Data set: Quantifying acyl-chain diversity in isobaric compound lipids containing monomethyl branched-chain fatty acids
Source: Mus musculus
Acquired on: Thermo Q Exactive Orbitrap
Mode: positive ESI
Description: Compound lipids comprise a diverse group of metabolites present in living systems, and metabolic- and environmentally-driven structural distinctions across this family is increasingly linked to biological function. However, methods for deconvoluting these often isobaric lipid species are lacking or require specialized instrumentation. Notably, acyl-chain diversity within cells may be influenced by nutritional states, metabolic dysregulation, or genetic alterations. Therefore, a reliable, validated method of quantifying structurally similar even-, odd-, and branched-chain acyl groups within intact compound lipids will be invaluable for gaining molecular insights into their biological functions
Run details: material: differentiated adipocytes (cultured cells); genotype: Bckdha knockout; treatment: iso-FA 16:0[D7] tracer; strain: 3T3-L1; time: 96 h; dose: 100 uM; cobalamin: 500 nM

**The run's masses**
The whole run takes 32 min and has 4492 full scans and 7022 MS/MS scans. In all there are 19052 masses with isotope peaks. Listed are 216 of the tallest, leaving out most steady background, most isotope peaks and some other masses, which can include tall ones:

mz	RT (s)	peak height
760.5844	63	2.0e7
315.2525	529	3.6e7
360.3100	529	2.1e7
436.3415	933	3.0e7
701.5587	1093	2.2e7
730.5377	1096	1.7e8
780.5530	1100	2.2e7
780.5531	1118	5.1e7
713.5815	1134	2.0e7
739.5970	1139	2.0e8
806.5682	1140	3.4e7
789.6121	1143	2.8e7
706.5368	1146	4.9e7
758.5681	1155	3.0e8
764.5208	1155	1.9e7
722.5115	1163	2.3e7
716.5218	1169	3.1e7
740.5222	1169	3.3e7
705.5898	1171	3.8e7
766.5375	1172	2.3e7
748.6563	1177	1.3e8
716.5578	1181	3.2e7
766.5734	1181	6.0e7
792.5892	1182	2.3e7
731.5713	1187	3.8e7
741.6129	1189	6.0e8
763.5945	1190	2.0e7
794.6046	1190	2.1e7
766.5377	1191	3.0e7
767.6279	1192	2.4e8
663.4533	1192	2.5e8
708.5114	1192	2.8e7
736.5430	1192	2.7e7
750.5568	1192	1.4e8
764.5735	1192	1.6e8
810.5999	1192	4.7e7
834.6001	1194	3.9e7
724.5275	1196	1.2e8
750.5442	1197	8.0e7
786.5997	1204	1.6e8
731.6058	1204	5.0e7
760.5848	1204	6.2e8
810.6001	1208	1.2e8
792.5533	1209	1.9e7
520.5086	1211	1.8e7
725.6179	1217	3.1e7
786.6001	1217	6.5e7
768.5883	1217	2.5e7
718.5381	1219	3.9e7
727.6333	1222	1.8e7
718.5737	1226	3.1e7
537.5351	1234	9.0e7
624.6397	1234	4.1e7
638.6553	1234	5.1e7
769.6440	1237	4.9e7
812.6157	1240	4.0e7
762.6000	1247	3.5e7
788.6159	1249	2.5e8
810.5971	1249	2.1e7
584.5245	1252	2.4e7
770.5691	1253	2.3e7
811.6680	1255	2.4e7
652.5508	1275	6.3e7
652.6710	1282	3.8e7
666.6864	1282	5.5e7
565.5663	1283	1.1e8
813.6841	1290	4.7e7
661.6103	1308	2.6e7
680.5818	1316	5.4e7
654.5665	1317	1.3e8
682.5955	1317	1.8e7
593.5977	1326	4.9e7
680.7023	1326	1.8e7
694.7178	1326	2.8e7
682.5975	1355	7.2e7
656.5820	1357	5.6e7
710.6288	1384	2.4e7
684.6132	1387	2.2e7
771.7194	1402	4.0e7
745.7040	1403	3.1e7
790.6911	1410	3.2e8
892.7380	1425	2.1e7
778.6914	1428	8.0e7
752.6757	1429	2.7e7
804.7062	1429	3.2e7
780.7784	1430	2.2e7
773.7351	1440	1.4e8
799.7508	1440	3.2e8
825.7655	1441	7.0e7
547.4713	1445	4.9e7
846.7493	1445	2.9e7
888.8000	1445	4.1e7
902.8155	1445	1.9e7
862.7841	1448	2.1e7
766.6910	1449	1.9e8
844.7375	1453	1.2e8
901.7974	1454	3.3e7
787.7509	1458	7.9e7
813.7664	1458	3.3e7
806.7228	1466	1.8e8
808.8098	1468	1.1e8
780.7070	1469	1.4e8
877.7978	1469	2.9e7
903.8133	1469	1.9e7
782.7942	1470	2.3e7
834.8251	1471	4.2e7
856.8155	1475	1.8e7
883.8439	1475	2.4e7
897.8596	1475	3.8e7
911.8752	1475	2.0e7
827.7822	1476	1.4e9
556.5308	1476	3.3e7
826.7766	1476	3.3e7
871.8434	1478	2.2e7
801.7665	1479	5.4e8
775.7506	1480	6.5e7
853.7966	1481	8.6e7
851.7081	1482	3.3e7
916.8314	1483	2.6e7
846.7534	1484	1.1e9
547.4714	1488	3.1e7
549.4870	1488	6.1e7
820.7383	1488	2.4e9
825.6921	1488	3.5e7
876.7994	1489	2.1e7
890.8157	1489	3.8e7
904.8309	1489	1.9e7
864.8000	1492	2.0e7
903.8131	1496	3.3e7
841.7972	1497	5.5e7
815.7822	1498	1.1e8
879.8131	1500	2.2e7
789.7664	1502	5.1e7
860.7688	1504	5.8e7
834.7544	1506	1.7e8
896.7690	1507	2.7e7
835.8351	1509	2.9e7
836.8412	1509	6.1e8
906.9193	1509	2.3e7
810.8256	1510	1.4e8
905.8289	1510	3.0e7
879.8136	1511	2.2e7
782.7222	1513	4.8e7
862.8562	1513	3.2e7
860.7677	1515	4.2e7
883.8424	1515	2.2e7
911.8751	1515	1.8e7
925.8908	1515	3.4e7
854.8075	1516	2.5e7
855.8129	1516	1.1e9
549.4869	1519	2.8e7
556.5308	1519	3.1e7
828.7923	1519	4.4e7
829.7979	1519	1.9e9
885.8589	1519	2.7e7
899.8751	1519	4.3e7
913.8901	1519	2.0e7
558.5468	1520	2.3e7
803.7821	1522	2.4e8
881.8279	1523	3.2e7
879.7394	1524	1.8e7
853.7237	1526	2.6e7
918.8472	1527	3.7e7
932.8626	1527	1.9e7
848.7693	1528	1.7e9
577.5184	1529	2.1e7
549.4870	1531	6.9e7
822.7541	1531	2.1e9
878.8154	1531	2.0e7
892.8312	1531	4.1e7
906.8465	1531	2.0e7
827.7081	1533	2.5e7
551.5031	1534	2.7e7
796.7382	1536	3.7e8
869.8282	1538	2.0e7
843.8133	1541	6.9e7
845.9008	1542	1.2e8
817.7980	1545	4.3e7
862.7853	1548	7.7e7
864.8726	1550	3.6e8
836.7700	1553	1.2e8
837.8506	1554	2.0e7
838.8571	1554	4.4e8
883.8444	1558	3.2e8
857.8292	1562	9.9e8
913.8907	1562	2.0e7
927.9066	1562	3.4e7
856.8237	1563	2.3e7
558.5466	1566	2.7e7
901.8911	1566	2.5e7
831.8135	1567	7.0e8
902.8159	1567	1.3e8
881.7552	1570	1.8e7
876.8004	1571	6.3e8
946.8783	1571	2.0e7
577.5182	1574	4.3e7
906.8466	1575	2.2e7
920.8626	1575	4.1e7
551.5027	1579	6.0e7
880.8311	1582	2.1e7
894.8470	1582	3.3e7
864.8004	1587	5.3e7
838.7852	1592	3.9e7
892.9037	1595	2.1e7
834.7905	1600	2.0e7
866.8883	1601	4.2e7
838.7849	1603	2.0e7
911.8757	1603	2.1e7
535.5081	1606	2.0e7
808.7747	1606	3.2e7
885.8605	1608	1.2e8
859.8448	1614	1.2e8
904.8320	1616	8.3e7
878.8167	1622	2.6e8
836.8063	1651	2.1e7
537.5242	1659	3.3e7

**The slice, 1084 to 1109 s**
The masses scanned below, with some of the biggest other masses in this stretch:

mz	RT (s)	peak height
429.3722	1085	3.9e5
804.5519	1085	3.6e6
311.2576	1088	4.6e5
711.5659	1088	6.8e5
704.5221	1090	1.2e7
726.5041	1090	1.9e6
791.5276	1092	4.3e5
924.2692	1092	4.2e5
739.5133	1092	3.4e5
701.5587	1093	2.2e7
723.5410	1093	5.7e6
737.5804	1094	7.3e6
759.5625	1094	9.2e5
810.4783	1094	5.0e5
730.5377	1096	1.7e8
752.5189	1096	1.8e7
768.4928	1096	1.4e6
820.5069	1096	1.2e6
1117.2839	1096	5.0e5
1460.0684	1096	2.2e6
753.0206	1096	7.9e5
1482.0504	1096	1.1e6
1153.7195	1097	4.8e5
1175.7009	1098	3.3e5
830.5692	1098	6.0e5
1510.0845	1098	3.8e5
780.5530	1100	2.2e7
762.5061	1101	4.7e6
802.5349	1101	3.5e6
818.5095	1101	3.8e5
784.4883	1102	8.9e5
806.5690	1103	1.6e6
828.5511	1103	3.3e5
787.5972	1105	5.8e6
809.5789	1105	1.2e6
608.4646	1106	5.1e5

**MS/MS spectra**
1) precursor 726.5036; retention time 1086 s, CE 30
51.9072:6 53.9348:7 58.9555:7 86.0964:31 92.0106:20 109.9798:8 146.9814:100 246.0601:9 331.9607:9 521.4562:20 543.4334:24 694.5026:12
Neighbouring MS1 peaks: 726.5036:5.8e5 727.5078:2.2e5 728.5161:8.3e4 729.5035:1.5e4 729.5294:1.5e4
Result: C38H74NNaO8P+; most likely C38H74NO8P as [M+Na]+. No structure assigned. Estimated probability 0.88. Likely class: Glycerophospholipids.
Annotated peaks: 86.0964 C5H12N+; 92.0106 C3H3NNaO+; 146.9814 C2H5NaO4P+; 521.4562 C33H61O4+

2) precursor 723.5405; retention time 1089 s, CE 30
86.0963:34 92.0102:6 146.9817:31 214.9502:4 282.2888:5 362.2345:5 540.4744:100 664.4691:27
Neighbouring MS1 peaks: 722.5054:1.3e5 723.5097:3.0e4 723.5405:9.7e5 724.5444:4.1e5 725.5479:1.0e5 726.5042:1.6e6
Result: [M+Na]+ of SM 34:2;O2, C39H77N2O6P. Estimated probability 0.98.
Annotated peaks: 86.0963 C5H12N+; 92.0102 C3H3NNaO+; 146.9817 C2H5NaO4P+

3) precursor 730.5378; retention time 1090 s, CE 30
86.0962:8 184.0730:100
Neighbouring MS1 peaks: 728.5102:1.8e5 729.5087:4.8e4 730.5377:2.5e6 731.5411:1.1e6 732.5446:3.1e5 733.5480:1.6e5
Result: Level 3: PC 32:2 | C40H76NO8P | [M+H]+.
Annotated peaks: 86.0962 C5H12N+; 184.0730 C5H15NO4P+

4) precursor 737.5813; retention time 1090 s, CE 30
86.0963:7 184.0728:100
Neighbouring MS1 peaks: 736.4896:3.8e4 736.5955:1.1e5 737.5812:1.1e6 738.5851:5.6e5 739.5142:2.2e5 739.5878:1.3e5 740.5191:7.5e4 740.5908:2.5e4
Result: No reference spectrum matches. Ranked ion formulas (unconfirmed): C39H82N2O8P+ 0.35. Low-mass fragments fit 86.0963 C5H12N+.

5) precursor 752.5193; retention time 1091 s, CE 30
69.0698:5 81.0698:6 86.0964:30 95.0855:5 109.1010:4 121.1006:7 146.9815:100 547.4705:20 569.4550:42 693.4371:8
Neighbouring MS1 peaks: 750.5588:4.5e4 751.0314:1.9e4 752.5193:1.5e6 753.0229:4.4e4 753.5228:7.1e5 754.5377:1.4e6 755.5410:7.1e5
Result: Comes out with scan 3, and the two masses fit one molecule, C40H76NO8P, as [M+H]+ there and [M+Na]+ here. That would make the ion C40H76NNaO8P+.
Annotated peaks: 69.0698 C5H9+; 81.0698 C6H9+; 86.0964 C5H12N+; 95.0855 C7H11+; 109.1010 C8H13+; 121.1006 C9H13+; 146.9815 C2H5NaO4P+; 547.4705 C35H63O4+; 569.4550 C37H61O4+

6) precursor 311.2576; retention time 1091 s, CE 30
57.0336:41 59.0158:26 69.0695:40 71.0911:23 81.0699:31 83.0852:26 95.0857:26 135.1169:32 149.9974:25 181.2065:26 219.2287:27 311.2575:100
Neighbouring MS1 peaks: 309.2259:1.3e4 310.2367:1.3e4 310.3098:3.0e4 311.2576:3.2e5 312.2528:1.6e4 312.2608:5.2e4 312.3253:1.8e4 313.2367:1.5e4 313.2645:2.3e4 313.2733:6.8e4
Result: C19H35O3+; most likely C19H34O3 as [M+H]+. No structure assigned. Estimated probability 0.70.
Annotated peaks: 57.0336 C3H5O+; 69.0695 C5H9+; 81.0699 C6H9+; 83.0852 C6H11+; 95.0857 C7H11+; 135.1169 C10H15+; 311.2575 C19H35O3+ precursor

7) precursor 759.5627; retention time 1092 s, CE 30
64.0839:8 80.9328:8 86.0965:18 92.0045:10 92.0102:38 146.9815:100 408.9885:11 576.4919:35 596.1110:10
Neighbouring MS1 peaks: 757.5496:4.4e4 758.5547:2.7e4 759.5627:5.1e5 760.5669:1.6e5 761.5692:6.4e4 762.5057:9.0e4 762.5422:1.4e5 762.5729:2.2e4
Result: Best ion formula, uncertain: C41H80N2O8P+. This ion alone may not settle the call. Much of the strong signal is not assigned to this ion.

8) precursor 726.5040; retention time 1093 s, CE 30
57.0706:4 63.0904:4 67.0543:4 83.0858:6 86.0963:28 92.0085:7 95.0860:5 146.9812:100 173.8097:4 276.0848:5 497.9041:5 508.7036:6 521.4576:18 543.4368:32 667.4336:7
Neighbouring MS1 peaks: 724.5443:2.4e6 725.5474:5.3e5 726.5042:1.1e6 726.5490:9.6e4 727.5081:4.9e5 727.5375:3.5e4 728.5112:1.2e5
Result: [M+Na]+ of PC 30:1, C38H74NO8P. Estimated probability 0.96.
Annotated peaks: 57.0706 C4H9+; 67.0543 C5H7+; 83.0858 C6H11+; 86.0963 C5H12N+; 95.0860 C7H11+; 146.9812 C2H5NaO4P+; 521.4576 C36H59NO+•; 543.4368 C33H60NaO4+

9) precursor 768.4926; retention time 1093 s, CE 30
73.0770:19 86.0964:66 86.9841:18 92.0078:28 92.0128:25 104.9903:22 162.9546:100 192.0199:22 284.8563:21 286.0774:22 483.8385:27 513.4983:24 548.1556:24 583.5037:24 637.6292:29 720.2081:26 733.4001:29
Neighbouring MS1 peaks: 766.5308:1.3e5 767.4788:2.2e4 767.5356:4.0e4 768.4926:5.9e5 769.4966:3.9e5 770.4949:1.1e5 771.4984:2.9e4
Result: Appears at about the same time as scan 3, and the two masses fit one molecule, C40H76NO8P, as [M+H]+ there and [M+K]+ here. So this ion is probably C40H76KNO8P+.

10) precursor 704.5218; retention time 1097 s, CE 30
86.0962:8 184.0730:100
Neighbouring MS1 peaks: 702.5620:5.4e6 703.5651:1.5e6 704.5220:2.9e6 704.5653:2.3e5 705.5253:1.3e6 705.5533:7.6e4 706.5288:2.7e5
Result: Comes out with scan 8, and together they fit one molecule, C38H74NO8P, as [M+Na]+ there and [M+H]+ here. [M+H]+ of PC 30:1, C38H74NO8P (rule-based lipid annotation). Sum composition; the individual chains are not resolved.
Annotated peaks: 86.0962 C5H12N+; 184.0730 C5H15NO4P+

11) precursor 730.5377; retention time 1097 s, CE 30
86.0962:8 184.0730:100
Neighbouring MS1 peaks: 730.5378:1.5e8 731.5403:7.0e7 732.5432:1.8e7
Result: Lipid: PC 32:2 (C40H76NO8P, [M+H]+). Sum composition; the individual chains are not resolved.
Annotated peaks: 86.0962 C5H12N+; 184.0730 C5H15NO4P+

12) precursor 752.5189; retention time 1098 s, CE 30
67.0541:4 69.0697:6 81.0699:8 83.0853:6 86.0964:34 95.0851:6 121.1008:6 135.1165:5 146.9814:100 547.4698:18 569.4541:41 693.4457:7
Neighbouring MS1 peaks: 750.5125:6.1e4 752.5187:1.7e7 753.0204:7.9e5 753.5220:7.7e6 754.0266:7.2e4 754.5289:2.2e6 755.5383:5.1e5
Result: Appears at about the same time as scan 3, and the two masses fit one molecule, C40H76NO8P, as [M+H]+ there and [M+Na]+ here. That would make the ion C40H76NNaO8P+.
Annotated peaks: 67.0541 C5H7+; 69.0697 C5H9+; 81.0699 C6H9+; 83.0853 C6H11+; 86.0964 C5H12N+; 95.0851 C7H11+; 121.1008 C9H13+; 135.1165 C10H15+; 146.9814 C2H5NaO4P+; 693.4457 C37H67NaO8P+

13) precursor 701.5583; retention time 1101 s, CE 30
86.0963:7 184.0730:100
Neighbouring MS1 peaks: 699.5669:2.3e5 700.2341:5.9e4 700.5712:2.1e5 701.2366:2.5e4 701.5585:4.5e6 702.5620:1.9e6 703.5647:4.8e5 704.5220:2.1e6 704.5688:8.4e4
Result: Appears at about the same time as scan 2, and together they fit one molecule, C39H77N2O6P, as [M+Na]+ there and [M+H]+ here. SM 34:2;O2, C39H77N2O6P, [M+H]+; sphingomyelin by its class-specific fragments. Only the total of carbons and double bonds is known.
Annotated peaks: 86.0963 C5H12N+; 184.0730 C5H15NO4P+

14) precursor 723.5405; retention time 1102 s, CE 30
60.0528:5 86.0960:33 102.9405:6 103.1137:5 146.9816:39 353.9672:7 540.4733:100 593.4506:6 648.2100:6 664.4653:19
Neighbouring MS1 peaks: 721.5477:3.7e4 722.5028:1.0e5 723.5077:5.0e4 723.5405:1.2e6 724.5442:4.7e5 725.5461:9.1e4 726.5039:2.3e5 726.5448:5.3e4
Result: [M+Na]+ of SM 34:2;O2, C39H77N2O6P. Estimated probability 0.97.
Annotated peaks: 86.0960 C5H12N+; 146.9816 C2H5NaO4P+; 540.4733 C34H63NNaO2+; 664.4653 C36H68NNaO6P+

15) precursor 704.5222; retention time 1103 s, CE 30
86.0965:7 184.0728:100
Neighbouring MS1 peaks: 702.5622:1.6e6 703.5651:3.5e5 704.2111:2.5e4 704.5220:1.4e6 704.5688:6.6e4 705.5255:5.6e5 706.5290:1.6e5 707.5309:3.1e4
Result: Appears at about the same time as scan 8, and together they fit one molecule, C38H74NO8P, as [M+Na]+ there and [M+H]+ here. PC 30:1, C38H74NO8P, [M+H]+; phosphatidylcholine by its class-specific fragments.
Annotated peaks: 86.0965 C5H12N+; 184.0728 C5H15NO4P+

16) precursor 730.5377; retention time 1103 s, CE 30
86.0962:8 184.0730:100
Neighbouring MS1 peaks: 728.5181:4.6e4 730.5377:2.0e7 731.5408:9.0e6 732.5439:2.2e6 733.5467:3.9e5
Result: Composition C40H77NO8P+; not identified further. Estimated probability 1.00. Likely class: Glycerophospholipids.
Annotated peaks: 86.0962 C5H12N+; 184.0730 C5H15NO4P+

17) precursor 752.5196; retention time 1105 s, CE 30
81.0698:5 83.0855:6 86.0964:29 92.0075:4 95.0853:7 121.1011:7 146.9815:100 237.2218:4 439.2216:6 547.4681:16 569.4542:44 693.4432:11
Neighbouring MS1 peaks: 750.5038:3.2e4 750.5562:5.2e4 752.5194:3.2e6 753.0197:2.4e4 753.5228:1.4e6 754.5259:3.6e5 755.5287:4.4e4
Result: This mass peaks at the same time as that of scan 3, and the two masses fit one molecule, C40H76NO8P, as [M+H]+ there and [M+Na]+ here. That would make the ion C40H76NNaO8P+.
Annotated peaks: 81.0698 C6H9+; 83.0855 C6H11+; 86.0964 C5H12N+; 95.0853 C7H11+; 121.1011 C9H13+; 146.9815 C2H5NaO4P+; 439.2216 C21H37NaO6P+; 547.4681 C33H64NaO4+; 693.4432 C37H67NaO8P+

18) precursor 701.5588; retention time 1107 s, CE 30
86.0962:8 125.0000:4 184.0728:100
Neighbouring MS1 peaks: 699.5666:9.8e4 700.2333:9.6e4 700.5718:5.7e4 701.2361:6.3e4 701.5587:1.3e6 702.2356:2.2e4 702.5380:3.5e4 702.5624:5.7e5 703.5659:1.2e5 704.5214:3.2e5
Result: This mass peaks at the same time as that of scan 2, and together they fit one molecule, C39H77N2O6P, as [M+Na]+ there and [M+H]+ here. sphingomyelin; SM 34:2;O2; C39H77N2O6P; [M+H]+.
Annotated peaks: 86.0962 C5H12N+; 125.0000 C2H6O4P+; 184.0728 C5H15NO4P+

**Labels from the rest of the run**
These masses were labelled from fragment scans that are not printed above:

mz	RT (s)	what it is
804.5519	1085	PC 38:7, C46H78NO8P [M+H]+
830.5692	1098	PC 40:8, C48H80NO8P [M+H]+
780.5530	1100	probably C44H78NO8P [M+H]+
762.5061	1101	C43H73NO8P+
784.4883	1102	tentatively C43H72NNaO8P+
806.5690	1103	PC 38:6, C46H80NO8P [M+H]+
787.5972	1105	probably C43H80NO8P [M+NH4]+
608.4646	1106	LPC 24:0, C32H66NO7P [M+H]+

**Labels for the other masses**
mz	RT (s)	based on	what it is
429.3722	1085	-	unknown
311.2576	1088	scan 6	probably C19H34O3 [M+H]+
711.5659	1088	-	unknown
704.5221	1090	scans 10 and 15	PC 30:1, C38H74NO8P [M+H]+
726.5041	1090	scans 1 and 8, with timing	probably [M+Na]+ of the molecule that gives 704.5221 (PC 30:1)
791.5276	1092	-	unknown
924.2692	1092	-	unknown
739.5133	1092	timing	probably [M+K]+ of the molecule that gives 701.5587 (SM 34:2;O2)
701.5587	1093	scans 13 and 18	SM 34:2;O2, C39H77N2O6P [M+H]+
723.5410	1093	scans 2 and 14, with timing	probably [M+Na]+ of the molecule that gives 701.5587 (SM 34:2;O2)
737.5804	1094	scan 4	unknown
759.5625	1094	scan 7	tentatively C41H80N2O8P+ (the spectrum may be mixed)
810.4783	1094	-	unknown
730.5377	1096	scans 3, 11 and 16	PC 32:2, C40H76NO8P [M+H]+
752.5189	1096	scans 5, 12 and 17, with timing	probably [M+Na]+ of the molecule that gives 730.5377 (PC 32:2)
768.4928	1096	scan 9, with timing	probably [M+K]+ of the molecule that gives 730.5377 (PC 32:2)
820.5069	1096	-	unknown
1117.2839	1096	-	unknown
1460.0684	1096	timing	probably [2M+H]+ of the molecule that gives 730.5377 (PC 32:2)
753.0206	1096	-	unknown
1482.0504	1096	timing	probably [2M+Na]+ of the molecule that gives 730.5377 (PC 32:2)
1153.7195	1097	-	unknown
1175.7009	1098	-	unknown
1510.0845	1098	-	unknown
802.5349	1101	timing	probably [M+Na]+ of the molecule that gives 780.5530 (C44H78NO8P)
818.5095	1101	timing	probably [M+K]+ of the molecule that gives 780.5530 (C44H78NO8P)
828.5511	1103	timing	probably [M+Na]+ of the molecule that gives 806.5690 (PC 38:6)
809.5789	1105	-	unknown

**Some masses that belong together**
- At 1090 s, 2 masses probably come from one molecule, PC 30:1 (C38H74NO8P): 704.5221 [M+H]+ and 726.5041 [M+Na]+.
- At 1093 s, 3 masses probably come from one molecule, SM 34:2;O2 (C39H77N2O6P): 701.5587 [M+H]+, 723.5410 [M+Na]+ and 739.5133 [M+K]+.
- At 1096 s, 5 masses probably come from one molecule, PC 32:2 (C40H76NO8P): 730.5377 [M+H]+, 752.5189 [M+Na]+, 768.4928 [M+K]+, 1460.0684 [2M+H]+ and 1482.0504 [2M+Na]+.
- At 1100 s, 3 masses probably come from one molecule, C44H78NO8P: 780.5530 [M+H]+, 802.5349 [M+Na]+ and 818.5095 [M+K]+.
- At 1103 s, 2 masses probably come from one molecule, PC 38:6 (C46H80NO8P): 806.5690 [M+H]+ and 828.5511 [M+Na]+.